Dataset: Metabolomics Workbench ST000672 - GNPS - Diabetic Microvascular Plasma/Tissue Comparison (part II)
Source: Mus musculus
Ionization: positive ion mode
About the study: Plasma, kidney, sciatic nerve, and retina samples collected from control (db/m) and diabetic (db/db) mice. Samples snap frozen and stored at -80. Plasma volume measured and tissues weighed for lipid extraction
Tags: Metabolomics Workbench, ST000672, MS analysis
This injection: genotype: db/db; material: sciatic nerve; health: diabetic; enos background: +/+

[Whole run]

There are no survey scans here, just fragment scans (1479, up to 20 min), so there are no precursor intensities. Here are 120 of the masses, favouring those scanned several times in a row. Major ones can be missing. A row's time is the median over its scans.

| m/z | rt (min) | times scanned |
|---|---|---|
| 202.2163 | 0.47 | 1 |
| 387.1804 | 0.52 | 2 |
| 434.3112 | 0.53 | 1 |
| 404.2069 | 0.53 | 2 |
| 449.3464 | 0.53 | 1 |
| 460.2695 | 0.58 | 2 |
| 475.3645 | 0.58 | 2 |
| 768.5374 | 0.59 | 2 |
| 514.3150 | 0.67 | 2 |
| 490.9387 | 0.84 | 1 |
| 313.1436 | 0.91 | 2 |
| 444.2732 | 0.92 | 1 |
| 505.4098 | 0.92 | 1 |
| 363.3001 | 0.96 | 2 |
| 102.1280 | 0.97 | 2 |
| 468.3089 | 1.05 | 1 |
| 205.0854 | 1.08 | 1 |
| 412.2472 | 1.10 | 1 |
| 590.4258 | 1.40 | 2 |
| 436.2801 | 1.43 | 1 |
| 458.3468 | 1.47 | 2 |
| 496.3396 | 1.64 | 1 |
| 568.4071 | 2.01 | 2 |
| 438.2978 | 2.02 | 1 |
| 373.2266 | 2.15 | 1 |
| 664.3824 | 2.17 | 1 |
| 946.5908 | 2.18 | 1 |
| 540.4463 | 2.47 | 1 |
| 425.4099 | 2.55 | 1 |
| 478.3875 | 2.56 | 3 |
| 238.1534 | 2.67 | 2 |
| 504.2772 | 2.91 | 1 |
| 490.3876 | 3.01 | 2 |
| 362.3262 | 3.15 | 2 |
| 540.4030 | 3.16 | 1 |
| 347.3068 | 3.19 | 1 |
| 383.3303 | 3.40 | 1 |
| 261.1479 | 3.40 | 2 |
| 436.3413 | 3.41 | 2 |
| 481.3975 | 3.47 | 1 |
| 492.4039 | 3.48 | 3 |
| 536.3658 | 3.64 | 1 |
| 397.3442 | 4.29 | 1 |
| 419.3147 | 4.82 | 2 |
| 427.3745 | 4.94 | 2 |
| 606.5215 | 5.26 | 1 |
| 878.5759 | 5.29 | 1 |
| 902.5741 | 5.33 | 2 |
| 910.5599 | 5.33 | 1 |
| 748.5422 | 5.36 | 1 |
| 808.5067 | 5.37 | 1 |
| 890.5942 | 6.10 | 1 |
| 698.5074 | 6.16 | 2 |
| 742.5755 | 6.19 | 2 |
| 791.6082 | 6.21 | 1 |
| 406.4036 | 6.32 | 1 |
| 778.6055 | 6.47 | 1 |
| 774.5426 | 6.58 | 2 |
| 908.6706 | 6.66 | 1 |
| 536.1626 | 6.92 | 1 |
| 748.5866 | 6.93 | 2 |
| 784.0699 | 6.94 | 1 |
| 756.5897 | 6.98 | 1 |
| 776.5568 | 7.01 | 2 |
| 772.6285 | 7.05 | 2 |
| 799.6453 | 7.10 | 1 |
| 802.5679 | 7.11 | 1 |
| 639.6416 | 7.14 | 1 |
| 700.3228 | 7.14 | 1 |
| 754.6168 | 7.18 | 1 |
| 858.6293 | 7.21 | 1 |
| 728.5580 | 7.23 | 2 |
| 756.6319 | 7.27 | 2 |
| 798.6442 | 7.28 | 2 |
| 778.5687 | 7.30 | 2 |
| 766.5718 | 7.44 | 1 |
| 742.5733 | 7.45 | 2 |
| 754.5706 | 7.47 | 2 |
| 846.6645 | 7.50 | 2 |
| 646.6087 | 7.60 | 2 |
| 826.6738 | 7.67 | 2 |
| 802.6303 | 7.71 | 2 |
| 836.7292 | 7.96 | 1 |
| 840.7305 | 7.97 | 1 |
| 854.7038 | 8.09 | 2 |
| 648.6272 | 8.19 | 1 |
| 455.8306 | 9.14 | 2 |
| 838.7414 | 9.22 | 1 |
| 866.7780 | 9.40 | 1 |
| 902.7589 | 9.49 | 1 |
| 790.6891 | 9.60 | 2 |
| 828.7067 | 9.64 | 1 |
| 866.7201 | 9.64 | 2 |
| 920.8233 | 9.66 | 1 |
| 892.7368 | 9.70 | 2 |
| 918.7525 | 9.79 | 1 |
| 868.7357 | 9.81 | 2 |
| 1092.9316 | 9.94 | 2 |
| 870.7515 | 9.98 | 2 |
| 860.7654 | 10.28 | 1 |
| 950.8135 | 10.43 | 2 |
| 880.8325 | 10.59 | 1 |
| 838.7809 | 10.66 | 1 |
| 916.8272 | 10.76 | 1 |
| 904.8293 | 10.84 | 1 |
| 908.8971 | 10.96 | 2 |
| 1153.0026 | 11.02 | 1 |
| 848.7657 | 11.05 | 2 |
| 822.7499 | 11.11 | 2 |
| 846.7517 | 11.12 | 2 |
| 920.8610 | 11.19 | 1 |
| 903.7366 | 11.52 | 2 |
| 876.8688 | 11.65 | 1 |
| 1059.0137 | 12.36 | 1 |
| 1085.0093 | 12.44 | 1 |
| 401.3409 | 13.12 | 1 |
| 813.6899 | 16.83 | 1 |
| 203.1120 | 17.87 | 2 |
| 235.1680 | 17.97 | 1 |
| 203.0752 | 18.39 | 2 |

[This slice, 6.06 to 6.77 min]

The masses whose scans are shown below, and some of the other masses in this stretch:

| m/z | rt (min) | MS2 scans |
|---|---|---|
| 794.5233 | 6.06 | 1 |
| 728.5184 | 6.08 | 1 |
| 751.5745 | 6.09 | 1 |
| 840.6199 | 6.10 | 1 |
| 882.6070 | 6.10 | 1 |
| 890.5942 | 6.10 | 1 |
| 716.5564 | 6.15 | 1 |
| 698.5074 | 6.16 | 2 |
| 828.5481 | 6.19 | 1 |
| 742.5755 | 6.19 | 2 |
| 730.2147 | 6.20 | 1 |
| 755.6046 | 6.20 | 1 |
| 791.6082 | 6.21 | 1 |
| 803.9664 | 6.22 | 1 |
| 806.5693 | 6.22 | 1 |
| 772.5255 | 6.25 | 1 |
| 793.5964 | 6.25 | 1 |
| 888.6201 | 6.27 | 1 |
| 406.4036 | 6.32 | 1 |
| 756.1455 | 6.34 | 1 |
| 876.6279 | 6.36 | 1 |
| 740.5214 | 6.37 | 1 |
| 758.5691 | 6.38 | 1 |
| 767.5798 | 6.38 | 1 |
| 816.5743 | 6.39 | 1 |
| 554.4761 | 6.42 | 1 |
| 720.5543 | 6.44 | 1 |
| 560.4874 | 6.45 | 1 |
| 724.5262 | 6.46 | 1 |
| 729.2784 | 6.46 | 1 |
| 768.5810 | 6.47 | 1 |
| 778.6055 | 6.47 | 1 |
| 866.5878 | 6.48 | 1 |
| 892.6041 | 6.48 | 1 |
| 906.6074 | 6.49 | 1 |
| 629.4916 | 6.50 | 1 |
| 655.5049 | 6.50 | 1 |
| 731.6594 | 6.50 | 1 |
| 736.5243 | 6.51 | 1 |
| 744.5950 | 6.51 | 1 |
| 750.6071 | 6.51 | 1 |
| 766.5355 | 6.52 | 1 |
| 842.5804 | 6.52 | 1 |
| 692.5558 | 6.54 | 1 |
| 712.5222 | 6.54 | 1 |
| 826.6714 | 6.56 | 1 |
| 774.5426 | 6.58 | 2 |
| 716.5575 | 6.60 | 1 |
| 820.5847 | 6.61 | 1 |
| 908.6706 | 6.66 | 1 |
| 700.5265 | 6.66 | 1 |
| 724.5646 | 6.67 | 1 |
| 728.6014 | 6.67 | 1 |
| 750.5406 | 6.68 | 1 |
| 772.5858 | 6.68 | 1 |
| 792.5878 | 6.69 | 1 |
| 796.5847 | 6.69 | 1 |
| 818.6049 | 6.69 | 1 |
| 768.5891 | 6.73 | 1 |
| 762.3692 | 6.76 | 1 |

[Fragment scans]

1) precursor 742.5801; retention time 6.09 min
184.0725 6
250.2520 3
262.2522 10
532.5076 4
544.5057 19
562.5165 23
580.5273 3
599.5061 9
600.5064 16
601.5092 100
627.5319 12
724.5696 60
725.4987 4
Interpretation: Composition C42H80NO9+; not identified further. Class: Sphingolipids.
Peak assignments:
724.5696 C42H78NO8+ (H2O lost)
627.5319 C41H71O4+
599.5061 C39H67O4+
562.5165 C36H68NO3+
262.2522 C18H32N+

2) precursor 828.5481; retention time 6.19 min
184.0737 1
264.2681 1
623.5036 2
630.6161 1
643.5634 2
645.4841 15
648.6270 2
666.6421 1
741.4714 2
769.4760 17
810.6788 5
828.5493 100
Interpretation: Likely formula C46H80NO8P ([M+Na]+, ion C46H80NNaO8P+). Class: Glycerophospholipids.
Peak assignments:
828.5493 C46H80NNaO8P+ precursor
769.4760 C43H71NaO8P+ (C3H9N lost)

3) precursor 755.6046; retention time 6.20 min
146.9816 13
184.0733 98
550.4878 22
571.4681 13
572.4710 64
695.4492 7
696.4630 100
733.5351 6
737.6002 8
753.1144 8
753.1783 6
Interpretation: Composition C43H84N2O6P+; not identified further.
Peak assignments:
737.6002 C43H82N2O5P+ (H2O lost)
184.0733 C5H15NO4P+

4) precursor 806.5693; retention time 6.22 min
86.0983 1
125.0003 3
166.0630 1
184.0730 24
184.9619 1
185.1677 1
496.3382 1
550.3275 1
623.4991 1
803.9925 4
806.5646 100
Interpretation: Appears at about the same time as scan 2, and the two masses fit one molecule, C46H80NO8P, as [M+Na]+ there and [M+H]+ here. Lipid: PC 38:6 (C46H80NO8P, [M+H]+).
Peak assignments:
806.5646 C46H81NO8P+ precursor
496.3382 C24H51NO7P+
184.0730 C5H15NO4P+
125.0003 C2H6O4P+

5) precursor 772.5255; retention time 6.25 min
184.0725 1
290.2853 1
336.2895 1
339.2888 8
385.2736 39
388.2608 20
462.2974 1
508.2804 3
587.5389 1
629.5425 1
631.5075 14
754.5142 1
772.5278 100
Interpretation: Likely the lipid PE O-40:9 (C45H74NO7P, [M+H]+).
Peak assignments:
772.5278 C45H75NO7P+ precursor
508.2804 C27H43NO6P+
388.2608 C20H39NO4P+
339.2888 C21H39O3+

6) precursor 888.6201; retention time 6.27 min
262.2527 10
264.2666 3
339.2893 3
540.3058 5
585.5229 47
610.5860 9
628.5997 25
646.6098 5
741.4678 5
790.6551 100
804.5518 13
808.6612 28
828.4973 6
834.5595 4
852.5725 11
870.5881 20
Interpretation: A weak lead: SHexCer 42:3;O2, C48H89NO11S, [M+H]+.
Peak assignments:
870.5881 C48H86O11S+•
790.6551 C48H88NO7+ (H2O4S lost)
585.5229 C39H69O3+
262.2527 C18H32N+

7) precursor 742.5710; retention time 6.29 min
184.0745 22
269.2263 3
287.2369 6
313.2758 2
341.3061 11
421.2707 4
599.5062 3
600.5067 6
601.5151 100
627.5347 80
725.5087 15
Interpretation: Formula candidates: C42H81NO7P+, score 0.65. The first would be C42H80NO7P as [M+H]+. If C42H81NO7P+: assigned ions: 627.5347 C41H71O4+, 421.2707 C21H42O6P+, 341.3061 C21H41O3+, 287.2369 C20H31O+, 184.0745 C5H15NO4P+.

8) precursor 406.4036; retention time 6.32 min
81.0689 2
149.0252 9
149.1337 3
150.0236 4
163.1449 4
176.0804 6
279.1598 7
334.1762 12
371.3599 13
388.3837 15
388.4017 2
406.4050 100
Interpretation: Tentative composition C27H52NO+. This scan alone may not settle the call.

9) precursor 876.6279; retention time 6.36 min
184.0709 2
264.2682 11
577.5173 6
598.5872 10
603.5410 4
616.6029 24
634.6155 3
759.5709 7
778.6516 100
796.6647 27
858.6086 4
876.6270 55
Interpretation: A weak lead: SHexCer 41:2;O2, C47H89NO11S, [M+H]+.
Peak assignments:
876.6270 C47H90NO11S+ precursor
796.6647 C47H90NO8+ (SO3 lost)
778.6516 C47H88NO7+ (H2O4S lost)
616.6029 C41H78NO2+
577.5173 C37H69O4+
264.2682 C18H34N+

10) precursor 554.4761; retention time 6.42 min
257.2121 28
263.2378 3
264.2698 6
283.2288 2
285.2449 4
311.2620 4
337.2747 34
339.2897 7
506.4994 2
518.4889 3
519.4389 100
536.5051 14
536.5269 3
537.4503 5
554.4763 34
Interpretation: [M+NH4]+ of DG 12:0_18:2, C33H60O5 (rule-based lipid annotation). Double-bond positions are not determined.
Peak assignments:
554.4763 C33H64NO5+ precursor
537.4503 C33H61O5+ (NH3 lost)
519.4389 C33H59O4+ (H2O + NH3 lost)
339.2897 C21H39O3+
337.2747 C21H37O3+
264.2698 C18H34N+
257.2121 C15H29O3+

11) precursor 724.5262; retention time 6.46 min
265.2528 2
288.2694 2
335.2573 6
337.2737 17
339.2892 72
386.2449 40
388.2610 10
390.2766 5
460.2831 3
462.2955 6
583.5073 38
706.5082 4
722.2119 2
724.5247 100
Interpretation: A weak lead: PE O-36:5, C41H74NO7P, [M+H]+.
Peak assignments:
724.5247 C41H75NO7P+ precursor
583.5073 C39H67O3+
462.2955 C23H45NO6P+
390.2766 C20H41NO4P+
388.2610 C20H39NO4P+
386.2449 C20H37NO4P+
339.2892 C21H39O3+
337.2737 C21H37O3+
335.2573 C21H35O3+

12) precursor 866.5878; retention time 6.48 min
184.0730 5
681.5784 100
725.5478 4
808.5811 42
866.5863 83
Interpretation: Fragments are those of a phosphatidylserine. Mass fits PS 42:5, C48H84NO10P, as [M+H]+. Sum composition; the individual chains are not resolved.
Peak assignments:
866.5863 C48H85NO10P+ precursor
808.5811 C46H83NO8P+ (C2H2O2 lost)

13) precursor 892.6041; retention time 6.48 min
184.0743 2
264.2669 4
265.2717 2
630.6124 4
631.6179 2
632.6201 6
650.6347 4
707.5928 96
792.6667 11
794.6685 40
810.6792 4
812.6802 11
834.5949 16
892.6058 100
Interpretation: [M+H]+ of PS 44:6, C50H86NO10P (rule-based lipid annotation). Only the total of carbons and double bonds is known.

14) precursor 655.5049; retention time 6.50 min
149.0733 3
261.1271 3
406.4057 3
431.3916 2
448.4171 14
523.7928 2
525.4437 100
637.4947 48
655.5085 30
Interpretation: Tentative composition C37H71N2O5S+.
Peak assignments:
655.5085 C37H71N2O5S+ precursor
637.4947 C37H69N2O4S+ (H2O lost)
448.4171 C29H54NO2+

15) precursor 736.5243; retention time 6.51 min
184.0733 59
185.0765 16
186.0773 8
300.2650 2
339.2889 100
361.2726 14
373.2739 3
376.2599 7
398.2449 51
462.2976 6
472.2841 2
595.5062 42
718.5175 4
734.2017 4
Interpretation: Tentative composition C42H75NO7P+. Class: Glycerophospholipids.
Peak assignments:
462.2976 C23H45NO6P+
398.2449 C21H37NO4P+
376.2599 C19H39NO4P+
361.2726 C23H37O3+
339.2889 C21H39O3+
184.0733 C5H15NO4P+

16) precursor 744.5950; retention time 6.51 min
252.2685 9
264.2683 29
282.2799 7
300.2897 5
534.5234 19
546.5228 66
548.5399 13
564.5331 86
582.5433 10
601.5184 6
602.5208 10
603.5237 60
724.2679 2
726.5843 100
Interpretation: A weak lead: HexCer 36:1;O3, C42H81NO9, [M+H]+.
Peak assignments:
726.5843 C42H80NO8+ (H2O lost)
603.5237 C35H71O7+
601.5184 C39H69O4+
582.5433 C36H72NO4+
564.5331 C36H70NO3+
548.5399 C36H70NO2+
546.5228 C36H68NO2+
534.5234 C35H68NO2+
300.2897 C18H38NO2+
282.2799 C18H36NO+
264.2683 C18H34N+
252.2685 C17H34N+

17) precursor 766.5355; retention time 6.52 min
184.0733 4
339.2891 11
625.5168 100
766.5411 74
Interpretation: Composition C43H77NO8P+; not identified further.

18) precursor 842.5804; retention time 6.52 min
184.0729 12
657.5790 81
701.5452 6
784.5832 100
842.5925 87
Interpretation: Lipid PS 40:3 (C46H84NO10P, [M+H]+); chains and positions are not fixed.
Peak assignments:
842.5925 C46H85NO10P+ precursor
784.5832 C44H83NO8P+ (C2H2O2 lost)
184.0729 C5H15NO4P+

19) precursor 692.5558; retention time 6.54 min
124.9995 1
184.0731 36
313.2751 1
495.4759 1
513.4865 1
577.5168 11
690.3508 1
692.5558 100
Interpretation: Level 3: PC O-30:0 | C38H78NO7P | [M+H]+.
Peak assignments:
692.5558 C38H79NO7P+ precursor
577.5168 C37H69O4+
184.0731 C5H15NO4P+

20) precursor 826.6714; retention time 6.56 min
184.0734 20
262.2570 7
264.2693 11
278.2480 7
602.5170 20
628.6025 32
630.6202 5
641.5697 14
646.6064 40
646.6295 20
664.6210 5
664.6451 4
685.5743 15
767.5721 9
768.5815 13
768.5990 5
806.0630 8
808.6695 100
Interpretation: Likely formula C48H91NO9 ([M+H]+, ion C48H92NO9+).
Peak assignments:
808.6695 C48H90NO8+ (H2O lost)
768.5990 C44H82NO9+ (C4H10 lost)
664.6210 C42H82NO4+
646.6295 C46H80N+
646.6064 C46H78O+•
641.5697 C39H77O6+
630.6202 C42H80NO2+
628.6025 C42H78NO2+
278.2480 C18H32NO+
264.2693 C18H34N+

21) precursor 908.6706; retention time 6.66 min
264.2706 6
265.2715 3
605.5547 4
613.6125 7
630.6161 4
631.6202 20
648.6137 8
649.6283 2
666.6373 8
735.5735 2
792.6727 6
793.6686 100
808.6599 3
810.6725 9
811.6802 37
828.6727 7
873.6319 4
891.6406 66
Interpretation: A weak lead: SHexCer 42:2;O2, C48H91NO11S, [M+NH4]+. The selected precursor is its M+1 isotope peak.

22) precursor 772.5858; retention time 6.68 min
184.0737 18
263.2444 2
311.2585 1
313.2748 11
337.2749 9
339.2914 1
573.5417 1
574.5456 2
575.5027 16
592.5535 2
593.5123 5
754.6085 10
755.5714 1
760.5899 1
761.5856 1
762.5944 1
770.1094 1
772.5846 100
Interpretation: The ion is best explained as C43H83NO8P+.
Peak assignments:
772.5846 C43H83NO8P+ precursor
593.5123 C37H69O5+
575.5027 C37H67O4+
339.2914 C21H39O3+
337.2749 C21H37O3+
313.2748 C19H37O3+
311.2585 C19H35O3+
184.0737 C5H15NO4P+

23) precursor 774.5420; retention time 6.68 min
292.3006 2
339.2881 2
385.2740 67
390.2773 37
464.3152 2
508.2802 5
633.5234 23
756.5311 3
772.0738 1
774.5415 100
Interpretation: Likely formula C45H76NO7P ([M+H]+, ion C45H77NO7P+). Class: Glycerophospholipids.
Peak assignments:
774.5415 C45H77NO7P+ precursor
756.5311 C45H75NO6P+ (H2O lost)
508.2802 C27H43NO6P+

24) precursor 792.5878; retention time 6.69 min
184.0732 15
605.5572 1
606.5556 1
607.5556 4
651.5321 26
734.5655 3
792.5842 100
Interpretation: Lipid: PC O-38:6 (C46H82NO7P, [M+H]+).
Peak assignments:
792.5842 C46H83NO7P+ precursor
734.5655 C44H79O6P+•
184.0732 C5H15NO4P+

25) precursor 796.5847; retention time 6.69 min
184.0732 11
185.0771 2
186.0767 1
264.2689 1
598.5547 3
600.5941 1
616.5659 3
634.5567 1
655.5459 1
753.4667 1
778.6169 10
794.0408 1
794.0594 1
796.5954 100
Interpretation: Composition C45H83NO8P+; not identified further.
Peak assignments:
796.5954 C45H83NO8P+ precursor
655.5459 C39H76O5P+
616.5659 C40H74NO3+
600.5941 C37H78NO4+
598.5547 C40H72NO2+
264.2689 C18H34N+
184.0732 C5H15NO4P+

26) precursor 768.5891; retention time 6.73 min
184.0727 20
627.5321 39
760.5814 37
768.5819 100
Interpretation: ether phosphatidylcholine; PC O-36:4; C44H82NO7P; [M+H]+. Sum composition; the individual chains are not resolved.
Peak assignments:
627.5321 C41H71O4+
184.0727 C5H15NO4P+

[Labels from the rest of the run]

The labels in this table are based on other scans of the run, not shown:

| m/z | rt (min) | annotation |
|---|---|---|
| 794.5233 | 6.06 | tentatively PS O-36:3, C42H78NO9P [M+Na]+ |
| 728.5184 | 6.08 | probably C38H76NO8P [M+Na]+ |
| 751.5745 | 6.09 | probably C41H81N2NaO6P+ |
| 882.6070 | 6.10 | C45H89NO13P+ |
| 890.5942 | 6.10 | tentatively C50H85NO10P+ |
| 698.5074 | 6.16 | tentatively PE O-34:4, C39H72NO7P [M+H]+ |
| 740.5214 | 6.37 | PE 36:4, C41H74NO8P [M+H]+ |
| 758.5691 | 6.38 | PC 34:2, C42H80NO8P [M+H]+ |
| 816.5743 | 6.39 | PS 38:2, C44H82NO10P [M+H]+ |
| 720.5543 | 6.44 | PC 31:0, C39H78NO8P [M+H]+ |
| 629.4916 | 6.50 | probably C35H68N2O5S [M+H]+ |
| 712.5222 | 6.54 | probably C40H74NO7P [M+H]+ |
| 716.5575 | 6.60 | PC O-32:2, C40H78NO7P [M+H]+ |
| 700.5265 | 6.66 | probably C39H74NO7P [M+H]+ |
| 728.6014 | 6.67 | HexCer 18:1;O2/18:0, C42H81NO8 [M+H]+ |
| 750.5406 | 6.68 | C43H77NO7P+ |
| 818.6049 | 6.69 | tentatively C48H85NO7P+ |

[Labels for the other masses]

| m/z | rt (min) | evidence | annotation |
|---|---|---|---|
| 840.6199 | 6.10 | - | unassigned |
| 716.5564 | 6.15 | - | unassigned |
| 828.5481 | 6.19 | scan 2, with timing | probably [M+Na]+ of the molecule that gives 806.5693 (PC 38:6) |
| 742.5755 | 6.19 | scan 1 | C42H80NO9+ |
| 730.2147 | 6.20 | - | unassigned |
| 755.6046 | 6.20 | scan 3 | C43H84N2O6P+ |
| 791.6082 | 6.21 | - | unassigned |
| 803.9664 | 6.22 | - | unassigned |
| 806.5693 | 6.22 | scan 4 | PC 38:6, C46H80NO8P [M+H]+ |
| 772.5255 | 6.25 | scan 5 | likely PE O-40:9, C45H74NO7P [M+H]+ |
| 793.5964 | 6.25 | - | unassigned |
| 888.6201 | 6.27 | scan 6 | tentatively SHexCer 42:3;O2, C48H89NO11S [M+H]+ |
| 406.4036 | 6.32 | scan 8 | tentatively C27H52NO+ |
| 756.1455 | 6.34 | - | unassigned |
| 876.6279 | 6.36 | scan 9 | tentatively SHexCer 41:2;O2, C47H89NO11S [M+H]+ |
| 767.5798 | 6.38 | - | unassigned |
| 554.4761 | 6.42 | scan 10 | DG 12:0_18:2, C33H60O5 [M+NH4]+ |
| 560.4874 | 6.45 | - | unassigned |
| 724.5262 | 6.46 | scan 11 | tentatively PE O-36:5, C41H74NO7P [M+H]+ |
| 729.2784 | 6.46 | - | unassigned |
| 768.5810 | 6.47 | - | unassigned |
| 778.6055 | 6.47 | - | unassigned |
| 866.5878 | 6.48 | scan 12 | PS 42:5, C48H84NO10P [M+H]+ |
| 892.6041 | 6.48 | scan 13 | PS 44:6, C50H86NO10P [M+H]+ |
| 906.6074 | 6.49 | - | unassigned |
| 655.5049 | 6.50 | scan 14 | tentatively C37H71N2O5S+ |
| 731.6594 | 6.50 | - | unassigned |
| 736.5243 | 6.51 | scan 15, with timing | tentatively C42H75NO7P+, though it may just be [M+2Na-H]+ of the molecule that gives 692.5558 (PC O-30:0) |
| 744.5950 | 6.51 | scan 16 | tentatively HexCer 36:1;O3, C42H81NO9 [M+H]+ |
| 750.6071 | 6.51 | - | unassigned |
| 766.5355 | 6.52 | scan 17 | probably C43H77NO8P+ |
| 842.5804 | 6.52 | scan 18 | PS 40:3, C46H84NO10P [M+H]+ |
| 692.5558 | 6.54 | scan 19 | PC O-30:0, C38H78NO7P [M+H]+ |
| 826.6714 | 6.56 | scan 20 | probably C48H91NO9 [M+H]+ |
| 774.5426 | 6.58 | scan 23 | probably C45H76NO7P [M+H]+ |
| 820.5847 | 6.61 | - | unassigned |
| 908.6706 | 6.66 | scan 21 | perhaps an isotope peak of C48H95N2O11S+ |
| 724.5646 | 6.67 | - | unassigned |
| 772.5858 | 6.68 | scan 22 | C43H83NO8P+ |
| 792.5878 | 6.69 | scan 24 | PC O-38:6, C46H82NO7P [M+H]+ |
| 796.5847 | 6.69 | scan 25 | C45H83NO8P+ |
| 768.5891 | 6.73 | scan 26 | PC O-36:4, C44H82NO7P [M+H]+ |
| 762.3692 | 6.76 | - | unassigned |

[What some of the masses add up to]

- At 6.22 min, 2 masses probably come from one molecule, PC 38:6 (C46H80NO8P): 806.5693 [M+H]+ and 828.5481 [M+Na]+.